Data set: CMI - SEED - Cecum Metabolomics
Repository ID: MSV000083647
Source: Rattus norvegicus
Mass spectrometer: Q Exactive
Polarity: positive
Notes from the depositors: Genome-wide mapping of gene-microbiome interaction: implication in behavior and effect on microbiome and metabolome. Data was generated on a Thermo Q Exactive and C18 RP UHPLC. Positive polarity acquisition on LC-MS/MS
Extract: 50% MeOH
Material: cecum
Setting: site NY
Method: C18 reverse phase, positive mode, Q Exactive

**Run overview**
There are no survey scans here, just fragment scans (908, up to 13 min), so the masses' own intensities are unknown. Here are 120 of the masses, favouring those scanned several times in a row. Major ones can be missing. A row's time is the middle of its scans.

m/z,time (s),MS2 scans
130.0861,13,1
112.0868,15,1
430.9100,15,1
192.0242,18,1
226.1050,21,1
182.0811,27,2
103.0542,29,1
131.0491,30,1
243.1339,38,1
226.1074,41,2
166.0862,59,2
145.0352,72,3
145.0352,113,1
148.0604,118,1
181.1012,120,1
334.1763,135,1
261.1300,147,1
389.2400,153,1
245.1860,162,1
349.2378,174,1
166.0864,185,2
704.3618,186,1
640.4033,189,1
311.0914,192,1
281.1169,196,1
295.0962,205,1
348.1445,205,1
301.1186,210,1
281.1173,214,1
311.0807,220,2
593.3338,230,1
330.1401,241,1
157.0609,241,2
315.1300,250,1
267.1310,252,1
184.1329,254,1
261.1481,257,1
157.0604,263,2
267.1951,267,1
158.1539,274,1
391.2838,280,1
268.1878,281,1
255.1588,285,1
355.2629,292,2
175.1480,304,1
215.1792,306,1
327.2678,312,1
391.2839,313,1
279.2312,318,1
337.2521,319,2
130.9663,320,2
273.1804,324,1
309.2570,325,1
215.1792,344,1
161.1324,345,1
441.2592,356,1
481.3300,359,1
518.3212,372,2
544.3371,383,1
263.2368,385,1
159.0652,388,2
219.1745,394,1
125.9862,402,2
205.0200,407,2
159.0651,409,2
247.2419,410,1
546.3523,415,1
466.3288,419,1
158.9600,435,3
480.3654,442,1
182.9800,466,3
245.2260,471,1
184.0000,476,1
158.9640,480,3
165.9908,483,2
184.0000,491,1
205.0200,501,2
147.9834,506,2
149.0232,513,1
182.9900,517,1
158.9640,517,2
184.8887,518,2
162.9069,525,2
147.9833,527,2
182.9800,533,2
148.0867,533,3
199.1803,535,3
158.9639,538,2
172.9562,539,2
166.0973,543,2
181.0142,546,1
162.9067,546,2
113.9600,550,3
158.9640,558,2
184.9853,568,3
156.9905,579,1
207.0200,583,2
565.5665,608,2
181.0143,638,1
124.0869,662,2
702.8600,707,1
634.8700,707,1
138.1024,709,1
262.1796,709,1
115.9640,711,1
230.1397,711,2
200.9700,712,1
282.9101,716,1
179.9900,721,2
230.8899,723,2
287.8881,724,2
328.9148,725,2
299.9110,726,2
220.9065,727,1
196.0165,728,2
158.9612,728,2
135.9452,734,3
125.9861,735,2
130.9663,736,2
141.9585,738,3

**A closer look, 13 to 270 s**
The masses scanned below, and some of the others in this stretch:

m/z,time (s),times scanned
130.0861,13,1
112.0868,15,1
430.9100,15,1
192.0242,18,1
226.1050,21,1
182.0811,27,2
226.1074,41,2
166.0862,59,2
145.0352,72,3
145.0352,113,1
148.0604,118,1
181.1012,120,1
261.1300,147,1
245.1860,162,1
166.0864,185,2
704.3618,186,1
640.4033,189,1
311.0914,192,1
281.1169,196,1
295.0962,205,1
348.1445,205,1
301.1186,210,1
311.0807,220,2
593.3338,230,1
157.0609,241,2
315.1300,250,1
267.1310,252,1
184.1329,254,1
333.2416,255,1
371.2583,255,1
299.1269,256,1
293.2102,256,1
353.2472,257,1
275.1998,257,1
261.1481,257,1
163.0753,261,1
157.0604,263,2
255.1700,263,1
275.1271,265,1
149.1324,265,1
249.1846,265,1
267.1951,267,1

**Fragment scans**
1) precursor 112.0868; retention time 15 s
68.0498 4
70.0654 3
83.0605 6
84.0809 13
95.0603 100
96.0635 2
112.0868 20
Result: [M+H]+ of C5H9N3: Histamine, NCCc1c[nH]cn1.
Ranked candidates for C5H9N3 [M+H]+:
- Histamine, NCCc1c[nH]cn1 (96%)
- something else (4%)
Annotated peaks:
- 83.0605 C4H7N2+ loss of CH3N
- 95.0603 C5H7N2+ loss of NH3
- 112.0868 C5H10N3+ (precursor)

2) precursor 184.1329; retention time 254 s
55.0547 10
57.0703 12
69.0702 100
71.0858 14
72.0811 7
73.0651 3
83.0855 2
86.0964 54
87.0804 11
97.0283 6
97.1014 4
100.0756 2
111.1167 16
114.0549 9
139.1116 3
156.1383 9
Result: The ion is C10H18NO2+.
Annotated peaks:
- 55.0547 C4H7+
- 57.0703 C4H9+
- 69.0702 C5H9+
- 71.0858 C5H11+
- 72.0811 C4H10N+
- 86.0964 C5H12N+ loss of C5H6O2
- 87.0804 C5H11O+ loss of C5H7NO
- 97.0283 C5H5O2+ loss of C5H13N
- 97.1014 C7H13+ loss of C3H5NO2
- 111.1167 C8H15+ loss of C2H3NO2
- 114.0549 C5H8NO2+ loss of C5H10
- 156.1383 C9H18NO+ loss of CO

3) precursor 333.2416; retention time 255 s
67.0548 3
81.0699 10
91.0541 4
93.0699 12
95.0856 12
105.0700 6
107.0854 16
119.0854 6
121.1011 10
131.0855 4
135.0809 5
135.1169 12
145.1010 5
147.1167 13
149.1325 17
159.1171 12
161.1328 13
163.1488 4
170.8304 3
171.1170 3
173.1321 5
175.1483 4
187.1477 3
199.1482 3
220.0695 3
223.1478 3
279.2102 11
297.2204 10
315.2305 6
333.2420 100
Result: Ion C21H33O3+, likely [M+H]+ of C21H32O3; structure open.
Ranked candidates for C21H32O3 [M+H]+:
- CC12CCC3C(CCC4CC(O)CCC43C)C1CC=C2C(=O)CO (in silico) (10%)
- Alfaxalone, CC(=O)C1CCC2C3CCC4CC(O)CCC4(C)C3C(=O)CC12C (7%)
- CC(=O)C1=CC(O)C2C3CCC4CC(O)CCC4(C)C3CCC12C (6%)
- CC(=O)C1CC2C3CCC4CC(O)CCC4(C)C3CCC2(C)C1=O (4%)
- CC(=O)C12OC1CC1C3CCC4CC(O)CCC4(C)C3CCC12C (3%)
- something else (70%)
Annotated peaks:
- 67.0548 C5H7+
- 81.0699 C6H9+
- 91.0541 C7H7+
- 93.0699 C7H9+
- 95.0856 C7H11+
- 105.0700 C8H9+
- 107.0854 C8H11+
- 119.0854 C9H11+
- 121.1011 C9H13+
- 131.0855 C10H11+
- 135.0809 C9H11O+
- 135.1169 C10H15+
- 145.1010 C11H13+
- 147.1167 C11H15+
- 149.1325 C11H17+
- 159.1171 C12H15+
- 161.1328 C12H17+
- 163.1488 C12H19+
- 171.1170 C13H15+
- 173.1321 C13H17+
- 175.1483 C13H19+
- 187.1477 C14H19+
- 199.1482 C15H19+
- 279.2102 C21H27+ loss of 3 H2O
- 297.2204 C21H29O+ loss of 2 H2O
- 315.2305 C21H31O2+ loss of H2O
- 333.2420 C21H33O3+ (precursor)

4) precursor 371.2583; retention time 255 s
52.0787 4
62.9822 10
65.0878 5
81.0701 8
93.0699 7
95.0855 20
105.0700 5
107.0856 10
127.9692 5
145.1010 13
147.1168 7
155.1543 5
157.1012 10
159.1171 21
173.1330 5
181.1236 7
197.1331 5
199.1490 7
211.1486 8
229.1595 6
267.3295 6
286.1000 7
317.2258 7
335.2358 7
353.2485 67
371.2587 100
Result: The ion is C24H35O3+.
Annotated peaks:
- 81.0701 C6H9+
- 93.0699 C7H9+
- 95.0855 C7H11+
- 105.0700 C8H9+
- 107.0856 C8H11+
- 145.1010 C11H13+
- 147.1168 C11H15+
- 157.1012 C12H13+
- 159.1171 C12H15+
- 173.1330 C13H17+
- 197.1331 C15H17+
- 199.1490 C15H19+
- 211.1486 C16H19+
- 229.1595 C16H21O+
- 317.2258 C24H29+ loss of 3 H2O
- 335.2358 C24H31O+ loss of 2 H2O
- 353.2485 C24H33O2+ loss of H2O
- 371.2587 C24H35O3+ (precursor)

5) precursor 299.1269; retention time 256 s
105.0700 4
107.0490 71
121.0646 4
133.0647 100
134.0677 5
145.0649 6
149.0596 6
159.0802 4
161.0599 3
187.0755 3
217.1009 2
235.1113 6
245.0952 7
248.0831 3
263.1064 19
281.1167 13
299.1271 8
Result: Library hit: Enterolactone; C18H18O4; [M+H]+; O=C1OCC(Cc2cccc(O)c2)C1Cc1cccc(O)c1.
Annotated peaks:
- 105.0700 C8H9+
- 107.0490 C7H7O+ (*Cc1cccc(O)c1)
- 121.0646 C8H9O+
- 133.0647 C9H9O+
- 145.0649 C10H9O+
- 149.0596 C9H9O2+
- 159.0802 C11H11O+
- 161.0599 C10H9O2+
- 187.0755 C12H11O2+
- 217.1009 C17H13+
- 235.1113 C17H15O+ loss of CH2O2 + H2O
- 245.0952 C18H13O+ loss of 3 H2O
- 263.1064 C18H15O2+ loss of 2 H2O
- 281.1167 C18H17O3+ loss of H2O
- 299.1271 C18H19O4+ (precursor)

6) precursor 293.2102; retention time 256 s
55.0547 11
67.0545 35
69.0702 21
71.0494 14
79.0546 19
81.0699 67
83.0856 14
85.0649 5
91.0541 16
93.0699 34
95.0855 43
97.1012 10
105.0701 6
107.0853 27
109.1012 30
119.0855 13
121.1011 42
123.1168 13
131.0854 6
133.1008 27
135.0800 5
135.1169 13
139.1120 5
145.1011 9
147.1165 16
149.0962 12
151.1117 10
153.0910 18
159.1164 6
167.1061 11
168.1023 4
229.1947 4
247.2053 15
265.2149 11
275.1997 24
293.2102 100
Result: The ion is C18H29O3+. Likely class: Fatty Acyls.
Annotated peaks:
- 55.0547 C4H7+
- 67.0545 C5H7+
- 69.0702 C5H9+
- 71.0494 C4H7O+
- 79.0546 C6H7+
- 81.0699 C6H9+
- 83.0856 C6H11+
- 85.0649 C5H9O+
- 91.0541 C7H7+
- 93.0699 C7H9+
- 95.0855 C7H11+
- 97.1012 C7H13+
- 105.0701 C8H9+
- 107.0853 C8H11+
- 109.1012 C8H13+
- 119.0855 C9H11+
- 121.1011 C9H13+
- 123.1168 C9H15+
- 131.0854 C10H11+
- 133.1008 C10H13+
- 135.0800 C9H11O+
- 135.1169 C10H15+
- 139.1120 C9H15O+
- 145.1011 C11H13+
- 147.1165 C11H15+
- 149.0962 C10H13O+
- 151.1117 C10H15O+
- 153.0910 C9H13O2+
- 159.1164 C12H15+
- 167.1061 C10H15O2+
- 229.1947 C17H25+ loss of CH2O2 + H2O
- 247.2053 C17H27O+ loss of CH2O2
- 275.1997 C18H27O2+ loss of H2O
- 293.2102 C18H29O3+ (precursor)

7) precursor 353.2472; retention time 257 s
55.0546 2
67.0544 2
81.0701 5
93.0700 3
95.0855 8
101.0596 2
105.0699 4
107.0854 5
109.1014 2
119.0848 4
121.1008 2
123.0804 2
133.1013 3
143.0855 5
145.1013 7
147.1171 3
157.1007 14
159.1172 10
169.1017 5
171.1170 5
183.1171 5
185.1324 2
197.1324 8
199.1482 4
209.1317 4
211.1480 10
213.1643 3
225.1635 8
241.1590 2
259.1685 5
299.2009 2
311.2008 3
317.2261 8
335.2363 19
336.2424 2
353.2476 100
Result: The ion is C24H33O2+. Likely class: Steroids and steroid derivatives. May be an in-source fragment.
Annotated peaks:
- 55.0546 C4H7+
- 67.0544 C5H7+
- 81.0701 C6H9+
- 93.0700 C7H9+
- 95.0855 C7H11+
- 101.0596 C5H9O2+
- 105.0699 C8H9+
- 107.0854 C8H11+
- 109.1014 C8H13+
- 119.0848 C9H11+
- 121.1008 C9H13+
- 123.0804 C8H11O+
- 133.1013 C10H13+
- 143.0855 C11H11+
- 145.1013 C11H13+
- 147.1171 C11H15+
- 157.1007 C12H13+
- 159.1172 C12H15+
- 169.1017 C13H13+
- 171.1170 C13H15+
- 183.1171 C14H15+
- 185.1324 C14H17+
- 197.1324 C15H17+
- 199.1482 C15H19+
- 209.1317 C16H17+
- 211.1480 C16H19+
- 213.1643 C16H21+
- 225.1635 C17H21+
- 241.1590 C17H21O+
- 259.1685 C17H23O2+ loss of C7H10
- 299.2009 C20H27O2+ loss of C4H6
- 311.2008 C21H27O2+ loss of C3H6
- 317.2261 C24H29+ loss of 2 H2O
- 335.2363 C24H31O+ loss of H2O
- 353.2476 C24H33O2+ (precursor)

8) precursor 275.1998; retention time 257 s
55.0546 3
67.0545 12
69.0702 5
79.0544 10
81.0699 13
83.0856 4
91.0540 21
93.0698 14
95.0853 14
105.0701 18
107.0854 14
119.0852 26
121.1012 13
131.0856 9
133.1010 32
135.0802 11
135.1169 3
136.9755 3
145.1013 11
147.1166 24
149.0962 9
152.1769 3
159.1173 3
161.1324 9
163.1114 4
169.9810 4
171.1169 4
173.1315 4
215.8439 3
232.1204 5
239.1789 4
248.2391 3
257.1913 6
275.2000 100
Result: The ion is C18H27O2+. Likely class: Fatty Acyls.
Annotated peaks:
- 55.0546 C4H7+
- 67.0545 C5H7+
- 69.0702 C5H9+
- 79.0544 C6H7+
- 81.0699 C6H9+
- 83.0856 C6H11+
- 91.0540 C7H7+
- 93.0698 C7H9+
- 95.0853 C7H11+
- 105.0701 C8H9+
- 107.0854 C8H11+
- 119.0852 C9H11+
- 121.1012 C9H13+
- 131.0856 C10H11+
- 133.1010 C10H13+
- 135.0802 C9H11O+
- 135.1169 C10H15+
- 145.1013 C11H13+
- 147.1166 C11H15+
- 149.0962 C10H13O+
- 159.1173 C12H15+
- 161.1324 C12H17+
- 163.1114 C11H15O+
- 171.1169 C13H15+
- 173.1315 C13H17+
- 239.1789 C18H23+ loss of 2 H2O
- 275.2000 C18H27O2+ (precursor)

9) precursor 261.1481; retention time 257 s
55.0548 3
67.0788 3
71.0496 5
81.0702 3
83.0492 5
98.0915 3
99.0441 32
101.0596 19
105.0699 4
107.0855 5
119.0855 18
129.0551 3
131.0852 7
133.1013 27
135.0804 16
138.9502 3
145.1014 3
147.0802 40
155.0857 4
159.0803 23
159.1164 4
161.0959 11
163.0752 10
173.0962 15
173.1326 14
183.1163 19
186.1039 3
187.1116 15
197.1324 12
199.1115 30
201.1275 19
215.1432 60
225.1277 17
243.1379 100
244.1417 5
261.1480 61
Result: Ion C16H21O3+, likely [M+H]+ of C16H20O3; structure open.
Ranked candidates:
- CC(O)C=CC1C=CC(=O)C1=CCCCCCC(=O)O as [M+H-H2O]+ (7%)
- CC=CCC1C=CC(=O)C1=CCC1CCCC(=O)O1 as [M+H]+ (5%)
- something else (88%)
Annotated peaks:
- 71.0496 C4H7O+
- 83.0492 C5H7O+
- 99.0441 C5H7O2+
- 101.0596 C5H9O2+
- 107.0855 C8H11+
- 119.0855 C9H11+
- 131.0852 C10H11+
- 133.1013 C10H13+
- 135.0804 C9H11O+
- 147.0802 C10H11O+
- 155.0857 C12H11+
- 159.0803 C11H11O+
- 161.0959 C11H13O+
- 163.0752 C10H11O2+ loss of C6H10O
- 173.0962 C12H13O+ loss of C4H8O2
- 173.1326 C13H17+ loss of C3H4O3
- 183.1163 C14H15+ loss of C2H6O3
- 187.1116 C13H15O+ loss of C3H6O2
- 197.1324 C15H17+ loss of CH2O2 + H2O
- 199.1115 C14H15O+ loss of C2H6O2
- 201.1275 C14H17O+ loss of C2H4O2
- 215.1432 C15H19O+ loss of CH2O2
- 225.1277 C16H17O+ loss of 2 H2O
- 243.1379 C16H19O2+ loss of H2O
- 261.1480 C16H21O3+ (precursor)

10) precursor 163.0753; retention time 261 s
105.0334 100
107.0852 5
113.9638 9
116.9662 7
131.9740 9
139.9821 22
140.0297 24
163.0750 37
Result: The ion is C10H11O2+.
Ranked candidates:
- 3-hydroxypropyl benzoate, O=C(OCCCO)c1ccccc1 as [M+H-H2O]+ (4%)
- Benzoylacetone, CC(=O)CC(=O)c1ccccc1 as [M+H]+ (4%)
- Allyl benzoate, C=CCOC(=O)c1ccccc1 as [M+H]+ (4%)
- something else (88%)
Annotated peaks:
- 105.0334 C7H5O+ loss of C3H6O
- 107.0852 C8H11+ loss of C2O2
- 163.0750 C10H11O2+ (precursor)

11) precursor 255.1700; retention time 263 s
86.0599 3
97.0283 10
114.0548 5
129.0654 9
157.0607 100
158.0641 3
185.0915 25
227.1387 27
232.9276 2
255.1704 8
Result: Ion C13H23N2O3+, likely [M+H]+ of C13H22N2O3; structure open.
Ranked candidates for C13H22N2O3 [M+H]+:
- 1,5-diethyl-5-pentan-2-yl-1,3-diazinane-2,4,6-trione, CCCC(C)C1(CC)C(=O)NC(=O)N(CC)C1=O (13%)
- 5,5-diethyl-1-pentan-3-yl-1,3-diazinane-2,4,6-trione, CCC(CC)N1C(=O)NC(=O)C(CC)(CC)C1=O (4%)
- something else (83%)
Annotated peaks:
- 97.0283 C5H5O2+
- 114.0548 C5H8NO2+
- 129.0654 C5H9N2O2+
- 157.0607 C6H9N2O3+ loss of C7H14
- 185.0915 C8H13N2O3+ loss of C5H10
- 227.1387 C11H19N2O3+ loss of C2H4
- 255.1704 C13H23N2O3+ (precursor)

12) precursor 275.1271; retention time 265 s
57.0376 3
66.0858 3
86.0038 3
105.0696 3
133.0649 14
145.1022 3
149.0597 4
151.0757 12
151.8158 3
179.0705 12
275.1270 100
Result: The ion is C16H19O4+.
Annotated peaks:
- 105.0696 C8H9+
- 133.0649 C9H9O+
- 149.0597 C9H9O2+
- 151.0757 C9H11O2+
- 179.0705 C10H11O3+ loss of C6H8O
- 275.1270 C16H19O4+ (precursor)

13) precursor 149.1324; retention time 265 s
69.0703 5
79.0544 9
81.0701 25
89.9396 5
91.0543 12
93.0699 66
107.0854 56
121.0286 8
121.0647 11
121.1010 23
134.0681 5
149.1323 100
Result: The ion is C11H17+.
Annotated peaks:
- 69.0703 C5H9+ loss of C6H8
- 79.0544 C6H7+ loss of C5H10
- 81.0701 C6H9+ loss of C5H8
- 91.0543 C7H7+ loss of C4H10
- 93.0699 C7H9+ loss of C4H8
- 107.0854 C8H11+ loss of C3H6
- 121.1010 C9H13+ loss of C2H4
- 149.1323 C11H17+ (precursor)

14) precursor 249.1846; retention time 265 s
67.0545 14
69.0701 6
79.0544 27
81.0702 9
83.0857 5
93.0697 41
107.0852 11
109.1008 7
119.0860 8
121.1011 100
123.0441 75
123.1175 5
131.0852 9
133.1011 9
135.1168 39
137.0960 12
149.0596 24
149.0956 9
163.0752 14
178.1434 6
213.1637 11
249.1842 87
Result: The ion is C16H25O2+.
Annotated peaks:
- 67.0545 C5H7+
- 69.0701 C5H9+
- 79.0544 C6H7+
- 81.0702 C6H9+
- 83.0857 C6H11+
- 93.0697 C7H9+
- 107.0852 C8H11+
- 109.1008 C8H13+
- 119.0860 C9H11+
- 121.1011 C9H13+
- 123.0441 C7H7O2+
- 123.1175 C9H15+
- 131.0852 C10H11+
- 133.1011 C10H13+
- 135.1168 C10H15+
- 137.0960 C9H13O+
- 149.0596 C9H9O2+
- 149.0956 C10H13O+
- 163.0752 C10H11O2+ loss of C6H14
- 213.1637 C16H21+ loss of 2 H2O
- 249.1842 C16H25O2+ (precursor)

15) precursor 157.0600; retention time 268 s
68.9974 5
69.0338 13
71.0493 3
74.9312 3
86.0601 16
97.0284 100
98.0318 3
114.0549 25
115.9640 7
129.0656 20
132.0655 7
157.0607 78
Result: The ion is C6H9N2O3+. May be an in-source fragment.
Annotated peaks:
- 68.9974 C3HO2+ loss of C3H8N2O
- 69.0338 C4H5O+ loss of C2H4N2O2
- 86.0601 C4H8NO+ loss of C2HNO2
- 97.0284 C5H5O2+ loss of CH4N2O
- 114.0549 C5H8NO2+ loss of HNCO
- 129.0656 C5H9N2O2+ loss of CO
- 157.0607 C6H9N2O3+ (precursor)

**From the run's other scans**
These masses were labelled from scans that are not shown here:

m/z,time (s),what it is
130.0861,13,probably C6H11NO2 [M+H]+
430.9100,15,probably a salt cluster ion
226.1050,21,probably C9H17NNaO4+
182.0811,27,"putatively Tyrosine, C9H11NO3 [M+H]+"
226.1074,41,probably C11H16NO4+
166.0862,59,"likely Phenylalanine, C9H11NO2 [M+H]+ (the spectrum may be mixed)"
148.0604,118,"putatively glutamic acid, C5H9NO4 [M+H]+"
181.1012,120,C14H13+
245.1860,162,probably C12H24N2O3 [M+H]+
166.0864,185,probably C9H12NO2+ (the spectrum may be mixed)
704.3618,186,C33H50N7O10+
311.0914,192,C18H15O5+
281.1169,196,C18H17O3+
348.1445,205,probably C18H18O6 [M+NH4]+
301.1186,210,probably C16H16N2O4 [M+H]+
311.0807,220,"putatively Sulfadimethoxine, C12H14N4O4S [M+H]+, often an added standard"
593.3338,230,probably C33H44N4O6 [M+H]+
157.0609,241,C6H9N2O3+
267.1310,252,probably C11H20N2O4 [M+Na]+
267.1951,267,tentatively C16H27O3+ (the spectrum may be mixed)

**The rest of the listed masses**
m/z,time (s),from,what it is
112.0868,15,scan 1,"Histamine, C5H9N3 [M+H]+"
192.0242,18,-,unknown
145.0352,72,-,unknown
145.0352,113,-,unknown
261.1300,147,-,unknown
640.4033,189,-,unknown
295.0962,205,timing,probably [M+H-2H2O]+ of the molecule that gives 348.1445 (C18H18O6)
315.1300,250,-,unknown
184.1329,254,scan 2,C10H18NO2+
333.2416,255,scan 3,probably C21H32O3 [M+H]+
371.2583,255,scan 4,C24H35O3+
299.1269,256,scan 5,"putatively Enterolactone, C18H18O4 [M+H]+"
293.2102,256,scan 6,C18H29O3+
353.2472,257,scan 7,C24H33O2+
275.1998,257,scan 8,C18H27O2+
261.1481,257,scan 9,probably C16H20O3 [M+H]+
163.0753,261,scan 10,C10H11O2+
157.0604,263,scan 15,C6H9N2O3+
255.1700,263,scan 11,probably C13H22N2O3 [M+H]+
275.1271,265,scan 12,C16H19O4+
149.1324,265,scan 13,C11H17+
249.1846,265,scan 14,C16H25O2+

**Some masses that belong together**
- At 205 s, 2 masses probably come from one molecule, C18H18O6: 348.1445 [M+NH4]+ and 295.0962 [M+H-2H2O]+.